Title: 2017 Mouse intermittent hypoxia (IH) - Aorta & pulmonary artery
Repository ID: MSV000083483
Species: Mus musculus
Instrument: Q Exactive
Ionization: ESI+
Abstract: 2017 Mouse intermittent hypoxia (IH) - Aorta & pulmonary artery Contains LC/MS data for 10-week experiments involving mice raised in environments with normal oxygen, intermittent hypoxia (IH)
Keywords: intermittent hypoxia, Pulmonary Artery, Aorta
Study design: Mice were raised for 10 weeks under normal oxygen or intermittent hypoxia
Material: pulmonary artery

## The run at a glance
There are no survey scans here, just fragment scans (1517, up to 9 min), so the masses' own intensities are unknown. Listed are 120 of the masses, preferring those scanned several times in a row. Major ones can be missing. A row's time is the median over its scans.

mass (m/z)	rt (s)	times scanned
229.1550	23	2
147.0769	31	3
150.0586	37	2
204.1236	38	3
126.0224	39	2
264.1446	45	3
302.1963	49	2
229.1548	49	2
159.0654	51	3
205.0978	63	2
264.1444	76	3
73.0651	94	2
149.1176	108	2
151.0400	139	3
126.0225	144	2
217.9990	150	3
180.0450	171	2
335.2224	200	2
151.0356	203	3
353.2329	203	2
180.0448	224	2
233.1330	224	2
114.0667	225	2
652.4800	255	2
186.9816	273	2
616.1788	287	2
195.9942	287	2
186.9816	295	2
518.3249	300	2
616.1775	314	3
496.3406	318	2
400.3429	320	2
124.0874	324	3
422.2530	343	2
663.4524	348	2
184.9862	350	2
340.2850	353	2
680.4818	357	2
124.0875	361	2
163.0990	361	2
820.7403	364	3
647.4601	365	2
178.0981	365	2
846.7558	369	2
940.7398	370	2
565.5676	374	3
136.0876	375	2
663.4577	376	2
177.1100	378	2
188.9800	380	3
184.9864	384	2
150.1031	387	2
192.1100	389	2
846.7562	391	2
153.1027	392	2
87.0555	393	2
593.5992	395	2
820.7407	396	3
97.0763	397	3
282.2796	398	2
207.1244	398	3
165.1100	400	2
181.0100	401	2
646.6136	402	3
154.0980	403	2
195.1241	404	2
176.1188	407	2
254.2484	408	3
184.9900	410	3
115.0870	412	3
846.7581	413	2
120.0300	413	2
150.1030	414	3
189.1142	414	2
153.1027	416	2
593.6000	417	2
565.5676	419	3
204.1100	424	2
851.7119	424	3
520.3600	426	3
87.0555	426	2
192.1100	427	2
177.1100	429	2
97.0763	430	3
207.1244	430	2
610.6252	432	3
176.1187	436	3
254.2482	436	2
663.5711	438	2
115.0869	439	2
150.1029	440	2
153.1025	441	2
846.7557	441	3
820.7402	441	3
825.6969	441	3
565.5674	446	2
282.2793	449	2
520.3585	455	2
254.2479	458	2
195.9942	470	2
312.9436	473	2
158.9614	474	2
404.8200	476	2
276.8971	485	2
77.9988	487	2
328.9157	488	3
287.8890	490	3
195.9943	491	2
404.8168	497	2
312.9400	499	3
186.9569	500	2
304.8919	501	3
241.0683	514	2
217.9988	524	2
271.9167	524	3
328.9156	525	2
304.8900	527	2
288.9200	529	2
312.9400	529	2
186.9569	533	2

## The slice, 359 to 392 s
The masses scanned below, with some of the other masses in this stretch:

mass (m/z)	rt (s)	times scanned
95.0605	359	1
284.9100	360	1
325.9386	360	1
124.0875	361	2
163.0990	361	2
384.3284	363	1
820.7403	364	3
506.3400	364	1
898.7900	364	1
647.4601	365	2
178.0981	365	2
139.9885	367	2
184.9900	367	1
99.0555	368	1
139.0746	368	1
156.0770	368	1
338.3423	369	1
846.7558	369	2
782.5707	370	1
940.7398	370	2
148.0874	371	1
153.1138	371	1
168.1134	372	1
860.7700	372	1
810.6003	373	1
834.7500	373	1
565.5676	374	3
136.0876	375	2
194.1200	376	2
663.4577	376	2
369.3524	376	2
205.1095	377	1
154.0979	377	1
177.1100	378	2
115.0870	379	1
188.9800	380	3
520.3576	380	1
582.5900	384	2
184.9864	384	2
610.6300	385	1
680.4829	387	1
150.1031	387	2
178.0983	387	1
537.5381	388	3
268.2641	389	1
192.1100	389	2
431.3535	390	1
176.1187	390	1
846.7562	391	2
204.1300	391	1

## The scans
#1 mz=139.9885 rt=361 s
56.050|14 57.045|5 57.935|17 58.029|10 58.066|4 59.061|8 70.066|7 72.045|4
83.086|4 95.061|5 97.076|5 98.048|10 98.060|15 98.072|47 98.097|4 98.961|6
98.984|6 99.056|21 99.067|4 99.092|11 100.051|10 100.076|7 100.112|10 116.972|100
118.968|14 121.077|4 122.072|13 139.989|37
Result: Unknown.

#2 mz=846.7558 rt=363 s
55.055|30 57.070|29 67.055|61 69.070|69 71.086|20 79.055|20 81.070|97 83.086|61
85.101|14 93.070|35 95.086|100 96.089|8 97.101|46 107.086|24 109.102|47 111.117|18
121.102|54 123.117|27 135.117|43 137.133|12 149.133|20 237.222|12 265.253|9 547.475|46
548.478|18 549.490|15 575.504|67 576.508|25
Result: Level 3: TG 50:3 | C53H96O6 | [M+NH4]+.
Peak assignments:
- m/z 55.055 C4H7+
- m/z 57.070 C4H9+
- m/z 67.055 C5H7+
- m/z 69.070 C5H9+
- m/z 71.086 C5H11+
- m/z 79.055 C6H7+
- m/z 81.070 C6H9+
- m/z 83.086 C6H11+
- m/z 85.101 C6H13+
- m/z 93.070 C7H9+
- m/z 95.086 C7H11+
- m/z 97.101 C7H13+
- m/z 107.086 C8H11+
- m/z 109.102 C8H13+
- m/z 111.117 C8H15+
- m/z 121.102 C9H13+
- m/z 123.117 C9H15+
- m/z 135.117 C10H15+
- m/z 137.133 C10H17+
- m/z 149.133 C11H17+
- m/z 237.222 C16H29O+
- m/z 265.253 C18H33O+
- m/z 547.475 C35H63O4+
- m/z 549.490 C35H65O4+
- m/z 575.504 C37H67O4+

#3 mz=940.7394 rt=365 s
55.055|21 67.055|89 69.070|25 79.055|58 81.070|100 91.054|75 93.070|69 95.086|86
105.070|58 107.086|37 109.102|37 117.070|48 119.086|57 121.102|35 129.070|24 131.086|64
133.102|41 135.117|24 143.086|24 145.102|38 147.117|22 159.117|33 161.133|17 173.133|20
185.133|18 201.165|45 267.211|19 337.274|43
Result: Ion formula probably C61H98NO6+.
Peak assignments:
- m/z 55.055 C4H7+
- m/z 67.055 C5H7+
- m/z 69.070 C5H9+
- m/z 79.055 C6H7+
- m/z 81.070 C6H9+
- m/z 91.054 C7H7+
- m/z 93.070 C7H9+
- m/z 95.086 C7H11+
- m/z 105.070 C8H9+
- m/z 107.086 C8H11+
- m/z 109.102 C8H13+
- m/z 117.070 C9H9+
- m/z 119.086 C9H11+
- m/z 121.102 C9H13+
- m/z 129.070 C10H9+
- m/z 131.086 C10H11+
- m/z 133.102 C10H13+
- m/z 135.117 C10H15+
- m/z 143.086 C11H11+
- m/z 145.102 C11H13+
- m/z 147.117 C11H15+
- m/z 159.117 C12H15+
- m/z 161.133 C12H17+
- m/z 173.133 C13H17+
- m/z 185.133 C14H17+
- m/z 201.165 C15H21+
- m/z 267.211 C20H27+
- m/z 337.274 C21H37O3+

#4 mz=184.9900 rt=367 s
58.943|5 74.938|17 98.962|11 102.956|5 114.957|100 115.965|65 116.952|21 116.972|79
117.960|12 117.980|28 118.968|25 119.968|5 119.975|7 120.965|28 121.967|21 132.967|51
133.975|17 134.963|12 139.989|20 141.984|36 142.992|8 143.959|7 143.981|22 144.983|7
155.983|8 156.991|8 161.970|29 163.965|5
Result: Likely inorganic or metal-containing ion. (p = 0.80)

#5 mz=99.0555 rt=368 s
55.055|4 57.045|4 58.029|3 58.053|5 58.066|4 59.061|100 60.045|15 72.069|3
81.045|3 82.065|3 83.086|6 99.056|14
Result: Ion C4H7N2O+, likely [M+H]+ of C4H6N2O; structure open. (p = 0.72).
Peak assignments:
- m/z 57.045 C2H5N2+ (C2H2O lost)
- m/z 60.045 C2H6NO+ (C2HN lost)
- m/z 99.056 precursor

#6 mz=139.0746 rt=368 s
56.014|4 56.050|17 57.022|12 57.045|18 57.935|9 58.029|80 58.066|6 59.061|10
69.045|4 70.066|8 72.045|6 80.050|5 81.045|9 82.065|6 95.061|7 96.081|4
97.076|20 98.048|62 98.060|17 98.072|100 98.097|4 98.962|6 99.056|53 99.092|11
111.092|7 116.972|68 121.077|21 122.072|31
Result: By mass alone: 122.072 C6H8N3+, 99.056 C4H7N2O+, 98.072 C4H8N3+, 98.060 C5H8NO+, 97.076 C5H9N2+, 95.061 C5H7N2+, 82.065 C5H8N+, 81.045 C4H5N2+, 80.050 C5H6N+, 72.045 C3H6NO+, 70.066 C4H8N+, 59.061 C2H7N2+, 58.066 C3H8N+.

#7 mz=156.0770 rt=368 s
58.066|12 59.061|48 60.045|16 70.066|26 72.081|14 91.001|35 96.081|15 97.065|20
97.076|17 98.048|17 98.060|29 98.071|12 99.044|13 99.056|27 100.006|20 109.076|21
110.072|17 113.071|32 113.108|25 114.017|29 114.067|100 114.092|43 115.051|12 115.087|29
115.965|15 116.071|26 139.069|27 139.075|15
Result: The ion is C6H10N3O2+. (p = 0.94).
Peak assignments:
- m/z 58.066 C3H8N+ (C3H2N2O2 lost)
- m/z 59.061 C2H7N2+ (C4H3NO2 lost)
- m/z 60.045 C2H6NO+ (C4H4N2O lost)
- m/z 70.066 C4H8N+ (C2H2N2O2 lost)
- m/z 72.081 C4H10N+ (C2N2O2 lost)
- m/z 97.076 C5H9N2+ (CHNO2 lost)
- m/z 98.060 C5H8NO+ (CH2N2O lost)
- m/z 98.071 C4H8N3+ (C2H2O2 lost)
- m/z 99.044 C5H7O2+ (CH3N3 lost)
- m/z 99.056 C4H7N2O+ (C2H3NO lost)
- m/z 110.072 C5H8N3+ (CH2O2 lost)
- m/z 113.071 C5H9N2O+ (HNCO lost)
- m/z 114.067 C4H8N3O+ (C2H2O lost)
- m/z 115.051 C4H7N2O2+ (C2H3N lost)
- m/z 116.071 C5H10NO2+ (CN2 lost)
- m/z 139.075 C6H9N3O+•

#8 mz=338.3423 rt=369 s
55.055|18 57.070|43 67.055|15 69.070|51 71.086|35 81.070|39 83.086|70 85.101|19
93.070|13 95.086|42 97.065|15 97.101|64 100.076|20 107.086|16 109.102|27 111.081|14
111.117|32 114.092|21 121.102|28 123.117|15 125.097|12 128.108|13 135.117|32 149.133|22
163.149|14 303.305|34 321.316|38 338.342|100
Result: Lipid FA 22:1 amide (C22H43NO, [M+H]+), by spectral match. Class: fatty acid amide.
Peak assignments:
- m/z 55.055 C4H7+
- m/z 57.070 C4H9+
- m/z 67.055 C5H7+
- m/z 69.070 C5H9+
- m/z 71.086 C5H11+
- m/z 81.070 C6H9+
- m/z 83.086 C6H11+
- m/z 85.101 C6H13+
- m/z 93.070 C7H9+
- m/z 95.086 C7H11+
- m/z 97.065 C6H9O+
- m/z 97.101 C7H13+
- m/z 100.076 C5H10NO+
- m/z 107.086 C8H11+
- m/z 109.102 C8H13+
- m/z 111.081 C7H11O+
- m/z 111.117 C8H15+
- m/z 114.092 C6H12NO+
- m/z 121.102 C9H13+
- m/z 123.117 C9H15+
- m/z 125.097 C8H13O+
- m/z 128.108 C7H14NO+
- m/z 135.117 C10H15+
- m/z 149.133 C11H17+
- m/z 163.149 C12H19+
- m/z 303.305 C22H39+ (H2O + NH3 lost)
- m/z 321.316 C22H41O+ (NH3 lost)
- m/z 338.342 precursor

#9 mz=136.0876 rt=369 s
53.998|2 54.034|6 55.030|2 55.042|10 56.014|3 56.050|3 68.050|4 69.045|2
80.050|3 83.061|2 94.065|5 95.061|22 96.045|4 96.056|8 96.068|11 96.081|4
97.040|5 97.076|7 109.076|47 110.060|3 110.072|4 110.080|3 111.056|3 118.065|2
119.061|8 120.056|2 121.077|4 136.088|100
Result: The ion is C7H10N3+. (p = 0.94).
Peak assignments:
- m/z 54.034 C3H4N+ (C4H6N2 lost)
- m/z 55.030 C2H3N2+ (C5H7N lost)
- m/z 56.050 C3H6N+ (C4H4N2 lost)
- m/z 68.050 C4H6N+ (C3H4N2 lost)
- m/z 69.045 C3H5N2+ (C4H5N lost)
- m/z 80.050 C5H6N+ (C2H4N2 lost)
- m/z 83.061 C4H7N2+ (C3H3N lost)
- m/z 94.065 C6H8N+ (CH2N2 lost)
- m/z 95.061 C5H7N2+ (C2H3N lost)
- m/z 96.056 C4H6N3+ (C3H4 lost)
- m/z 96.081 C6H10N+ (CN2 lost)
- m/z 97.076 C5H9N2+ (C2HN lost)
- m/z 109.076 C6H9N2+ (HCN lost)
- m/z 110.072 C5H8N3+ (C2H2 lost)
- m/z 119.061 C7H7N2+ (NH3 lost)
- m/z 120.056 C6H6N3+ (CH4 lost)
- m/z 136.088 precursor

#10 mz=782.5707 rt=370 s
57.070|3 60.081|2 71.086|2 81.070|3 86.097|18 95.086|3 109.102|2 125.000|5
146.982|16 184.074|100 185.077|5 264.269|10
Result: The ion is C42H82NNaO8P+. (p = 0.95). Class: Glycerophospholipids.
Peak assignments:
- m/z 86.097 C5H12N+
- m/z 146.982 C2H5NaO4P+
- m/z 264.269 C18H34N+

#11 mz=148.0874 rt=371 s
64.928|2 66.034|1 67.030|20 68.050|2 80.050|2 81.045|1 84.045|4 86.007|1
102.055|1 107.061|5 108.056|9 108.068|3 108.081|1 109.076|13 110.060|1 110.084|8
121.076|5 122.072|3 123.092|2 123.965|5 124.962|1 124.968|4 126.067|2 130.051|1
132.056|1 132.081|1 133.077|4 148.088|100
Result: Ion formula probably C8H10N3+. (p = 0.53).
Peak assignments:
- m/z 66.034 C4H4N+ (C4H6N2 lost)
- m/z 67.030 C3H3N2+ (C5H7N lost)
- m/z 68.050 C4H6N+ (C4H4N2 lost)
- m/z 80.050 C5H6N+ (C3H4N2 lost)
- m/z 81.045 C4H5N2+ (C4H5N lost)
- m/z 107.061 C6H7N2+ (C2H3N lost)
- m/z 108.056 C5H6N3+ (C3H4 lost)
- m/z 108.068 C6H8N2+•
- m/z 108.081 C7H10N+ (CN2 lost)
- m/z 109.076 C6H9N2+ (C2HN lost)
- m/z 121.076 C7H9N2+ (HCN lost)
- m/z 122.072 C6H8N3+ (C2H2 lost)
- m/z 132.056 C7H6N3+ (CH4 lost)
- m/z 148.088 precursor

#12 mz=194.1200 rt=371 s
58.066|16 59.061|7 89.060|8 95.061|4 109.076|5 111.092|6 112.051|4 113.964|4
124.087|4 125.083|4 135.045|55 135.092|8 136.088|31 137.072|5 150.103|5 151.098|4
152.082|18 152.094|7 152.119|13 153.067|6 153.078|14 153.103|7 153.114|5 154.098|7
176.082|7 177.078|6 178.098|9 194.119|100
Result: By mass alone: 89.060 C4H9O2+, 58.066 C3H8N+. Possible markers: 89.060 (polyethylene glycol unit).

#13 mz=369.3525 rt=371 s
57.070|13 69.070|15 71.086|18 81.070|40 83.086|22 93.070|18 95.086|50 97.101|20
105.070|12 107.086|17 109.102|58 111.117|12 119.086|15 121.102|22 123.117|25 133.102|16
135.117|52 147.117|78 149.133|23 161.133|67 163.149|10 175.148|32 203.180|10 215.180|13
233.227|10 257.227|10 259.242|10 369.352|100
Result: The ion is C27H45+. (p = 1.00). Class: Steroids and steroid derivatives.
Peak assignments:
- m/z 57.070 C4H9+
- m/z 69.070 C5H9+
- m/z 71.086 C5H11+
- m/z 81.070 C6H9+
- m/z 83.086 C6H11+
- m/z 93.070 C7H9+
- m/z 95.086 C7H11+
- m/z 97.101 C7H13+
- m/z 105.070 C8H9+
- m/z 107.086 C8H11+
- m/z 109.102 C8H13+
- m/z 111.117 C8H15+
- m/z 119.086 C9H11+
- m/z 121.102 C9H13+
- m/z 123.117 C9H15+
- m/z 133.102 C10H13+
- m/z 135.117 C10H15+
- m/z 147.117 C11H15+
- m/z 149.133 C11H17+
- m/z 161.133 C12H17+
- m/z 163.149 C12H19+
- m/z 175.148 C13H19+ (C14H26 lost)
- m/z 203.180 C15H23+ (C12H22 lost)
- m/z 215.180 C16H23+ (C11H22 lost)
- m/z 233.227 C17H29+ (C10H16 lost)
- m/z 257.227 C19H29+ (C8H16 lost)
- m/z 259.242 C19H31+ (C8H14 lost)
- m/z 369.352 precursor

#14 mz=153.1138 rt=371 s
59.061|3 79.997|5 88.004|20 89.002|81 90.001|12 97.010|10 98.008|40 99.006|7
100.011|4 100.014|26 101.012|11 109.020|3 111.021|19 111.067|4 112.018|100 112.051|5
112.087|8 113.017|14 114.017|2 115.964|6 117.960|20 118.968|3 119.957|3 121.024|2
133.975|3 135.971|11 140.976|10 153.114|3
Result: Ion formula probably C7H13N4+. Some main peaks are unassigned, so the spectrum may be mixed.

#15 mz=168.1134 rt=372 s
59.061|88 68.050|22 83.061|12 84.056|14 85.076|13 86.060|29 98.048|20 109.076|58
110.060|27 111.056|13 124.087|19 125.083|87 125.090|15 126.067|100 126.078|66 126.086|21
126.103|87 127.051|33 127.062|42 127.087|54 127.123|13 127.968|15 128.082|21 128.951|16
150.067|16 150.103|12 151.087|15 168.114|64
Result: The ion is C8H14N3O+. (p = 0.96).
Peak assignments:
- m/z 59.061 C2H7N2+ (C6H7NO lost)
- m/z 68.050 C4H6N+ (C4H8N2O lost)
- m/z 83.061 C4H7N2+ (C4H7NO lost)
- m/z 84.056 C3H6N3+ (C5H8O lost)
- m/z 85.076 C4H9N2+ (C4H5NO lost)
- m/z 86.060 C4H8NO+ (C4H6N2 lost)
- m/z 109.076 C6H9N2+ (C2H5NO lost)
- m/z 110.060 C6H8NO+ (C2H6N2 lost)
- m/z 111.056 C5H7N2O+ (C3H7N lost)
- m/z 124.087 C6H10N3+ (C2H4O lost)
- m/z 126.067 C5H8N3O+ (C3H6 lost)
- m/z 126.103 C6H12N3+ (C2H2O lost)
- m/z 127.087 C6H11N2O+ (C2H3N lost)
- m/z 128.082 C5H10N3O+ (C3H4 lost)
- m/z 150.103 C8H12N3+ (H2O lost)
- m/z 151.087 C8H11N2O+ (NH3 lost)
- m/z 168.114 precursor

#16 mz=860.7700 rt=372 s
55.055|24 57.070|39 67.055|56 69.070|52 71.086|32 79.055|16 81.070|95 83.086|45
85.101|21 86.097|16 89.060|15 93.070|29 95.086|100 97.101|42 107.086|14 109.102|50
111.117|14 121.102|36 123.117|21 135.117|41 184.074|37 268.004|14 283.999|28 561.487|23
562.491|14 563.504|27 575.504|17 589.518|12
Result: By mass alone: 135.117 C10H15+, 123.117 C9H15+, 121.102 C9H13+, 111.117 C8H15+, 109.102 C8H13+, 107.086 C8H11+, 97.101 C7H13+, 95.086 C7H11+, 93.070 C7H9+, 89.060 C4H9O2+, 86.097 C5H12N+, 85.101 C6H13+, 83.086 C6H11+, 81.070 C6H9+, 79.055 C6H7+, 71.086 C5H11+, 69.070 C5H9+, 67.055 C5H7+, 57.070 C4H9+, 55.055 C4H7+. Possible markers: 89.060 (polyethylene glycol unit).

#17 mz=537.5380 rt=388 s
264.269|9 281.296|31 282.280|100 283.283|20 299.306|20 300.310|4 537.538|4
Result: Tentatively N-[2-(hexadecanoylamino)ethyl]hexadecanamide, CCCCCCCCCCCCCCCC(=O)NCCNC(=O)CCCCCCCCCCCCCCC or a related isomer (C34H68N2O2, [M+H]+). (p = 0.68). Class: Fatty Acyls.
Peak assignments:
- m/z 264.269 C18H34N+
- m/z 281.296 C18H37N2+
- m/z 282.280 C18H36NO+
- m/z 299.306 C18H39N2O+
- m/z 537.538 precursor

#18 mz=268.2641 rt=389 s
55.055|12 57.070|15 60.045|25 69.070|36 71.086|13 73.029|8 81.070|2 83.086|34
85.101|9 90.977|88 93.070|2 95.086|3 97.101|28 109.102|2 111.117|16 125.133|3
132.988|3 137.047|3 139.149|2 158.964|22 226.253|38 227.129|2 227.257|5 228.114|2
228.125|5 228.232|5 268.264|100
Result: Ion formula probably C17H34NO+. (p = 0.80).
Peak assignments:
- m/z 55.055 C4H7+
- m/z 57.070 C4H9+
- m/z 60.045 C2H6NO+
- m/z 69.070 C5H9+ (C12H25NO lost)
- m/z 71.086 C5H11+ (C12H23NO lost)
- m/z 83.086 C6H11+ (C11H23NO lost)
- m/z 85.101 C6H13+ (C11H21NO lost)
- m/z 97.101 C7H13+ (C10H21NO lost)
- m/z 111.117 C8H15+ (C9H19NO lost)
- m/z 226.253 C15H32N+ (C2H2O lost)
- m/z 228.232 C14H30NO+ (C3H4 lost)
- m/z 268.264 precursor
Structure candidates for C17H33NO [M+H]+, most likely first:
- N-[(E)-pentadec-2-enyl]acetamide, CCCCCCCCCCCCC=CCNC(C)=O (0.37)
- other (0.63)

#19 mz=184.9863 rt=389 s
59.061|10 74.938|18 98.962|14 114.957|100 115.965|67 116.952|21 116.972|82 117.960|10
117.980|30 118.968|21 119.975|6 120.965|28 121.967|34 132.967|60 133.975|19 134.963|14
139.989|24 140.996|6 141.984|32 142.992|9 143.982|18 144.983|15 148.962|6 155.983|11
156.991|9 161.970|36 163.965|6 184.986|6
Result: Likely inorganic or metal-containing ion. (p = 0.80)

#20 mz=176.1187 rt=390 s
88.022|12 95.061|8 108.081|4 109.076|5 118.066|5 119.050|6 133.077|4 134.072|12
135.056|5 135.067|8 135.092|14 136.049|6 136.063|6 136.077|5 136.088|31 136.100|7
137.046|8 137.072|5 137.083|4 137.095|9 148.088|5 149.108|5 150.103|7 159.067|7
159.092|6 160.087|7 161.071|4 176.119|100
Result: Ion formula probably C10H14N3+. (p = 0.81).
Peak assignments:
- m/z 95.061 C5H7N2+ (C5H7N lost)
- m/z 108.081 C7H10N+ (C3H4N2 lost)
- m/z 109.076 C6H9N2+ (C4H5N lost)
- m/z 118.066 C8H8N+ (C2H6N2 lost)
- m/z 133.077 C8H9N2+ (C2H5N lost)
- m/z 134.072 C7H8N3+ (C3H6 lost)
- m/z 135.092 C8H11N2+ (C2H3N lost)
- m/z 136.088 C7H10N3+ (C3H4 lost)
- m/z 136.100 C8H12N2+•
- m/z 137.095 C7H11N3+•
- m/z 148.088 C8H10N3+ (C2H4 lost)
- m/z 149.108 C9H13N2+ (HCN lost)
- m/z 150.103 C8H12N3+ (C2H2 lost)
- m/z 159.092 C10H11N2+ (NH3 lost)
- m/z 160.087 C9H10N3+ (CH4 lost)
- m/z 176.119 precursor

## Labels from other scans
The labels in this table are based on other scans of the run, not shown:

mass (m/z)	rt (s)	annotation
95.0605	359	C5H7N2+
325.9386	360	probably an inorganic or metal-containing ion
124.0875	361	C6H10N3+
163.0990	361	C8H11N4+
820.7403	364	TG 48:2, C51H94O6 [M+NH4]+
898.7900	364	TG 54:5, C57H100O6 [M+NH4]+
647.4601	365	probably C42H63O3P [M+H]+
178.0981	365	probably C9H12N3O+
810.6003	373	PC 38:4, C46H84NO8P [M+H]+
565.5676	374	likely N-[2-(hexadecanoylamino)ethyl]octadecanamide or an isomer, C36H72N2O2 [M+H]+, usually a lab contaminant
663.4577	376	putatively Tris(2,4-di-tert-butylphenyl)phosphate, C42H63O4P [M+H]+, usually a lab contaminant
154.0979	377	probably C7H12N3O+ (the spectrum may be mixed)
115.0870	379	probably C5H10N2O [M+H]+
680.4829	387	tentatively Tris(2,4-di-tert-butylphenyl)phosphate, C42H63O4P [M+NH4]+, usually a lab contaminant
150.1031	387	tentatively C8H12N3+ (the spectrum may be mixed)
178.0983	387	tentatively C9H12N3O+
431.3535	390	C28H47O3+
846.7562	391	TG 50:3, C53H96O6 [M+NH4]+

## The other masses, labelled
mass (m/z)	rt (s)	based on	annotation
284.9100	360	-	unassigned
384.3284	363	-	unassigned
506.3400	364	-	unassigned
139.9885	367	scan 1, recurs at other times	unassigned (perhaps background, or a peak's tail)
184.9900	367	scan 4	probably an inorganic or metal-containing ion
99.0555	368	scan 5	probably C4H6N2O [M+H]+
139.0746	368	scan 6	unassigned
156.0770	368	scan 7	C6H10N3O2+
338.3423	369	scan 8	putatively FA 22:1 amide, C22H43NO [M+H]+, usually a lab contaminant
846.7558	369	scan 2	TG 50:3, C53H96O6 [M+NH4]+
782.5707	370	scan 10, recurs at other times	C42H82NNaO8P+ (perhaps background, or a peak's tail)
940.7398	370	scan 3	tentatively C61H98NO6+
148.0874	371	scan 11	tentatively C8H10N3+
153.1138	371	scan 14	tentatively C7H13N4+ (the spectrum may be mixed)
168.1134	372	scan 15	C8H14N3O+
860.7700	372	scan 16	unassigned
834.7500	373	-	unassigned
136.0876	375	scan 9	C7H10N3+
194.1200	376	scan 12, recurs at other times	unassigned (perhaps background, or a peak's tail)
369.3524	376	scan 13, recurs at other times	C27H45+ (perhaps background, or a peak's tail)
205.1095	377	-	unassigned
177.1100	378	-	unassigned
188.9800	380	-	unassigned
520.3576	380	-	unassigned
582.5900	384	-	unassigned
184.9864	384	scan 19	probably an inorganic or metal-containing ion
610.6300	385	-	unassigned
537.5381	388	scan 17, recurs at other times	tentatively N-[2-(hexadecanoylamino)ethyl]hexadecanamide or an isomer, C34H68N2O2 [M+H]+, usually a lab contaminant (perhaps background, or a peak's tail)
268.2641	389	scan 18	tentatively C17H34NO+
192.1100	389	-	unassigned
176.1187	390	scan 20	tentatively C10H14N3+
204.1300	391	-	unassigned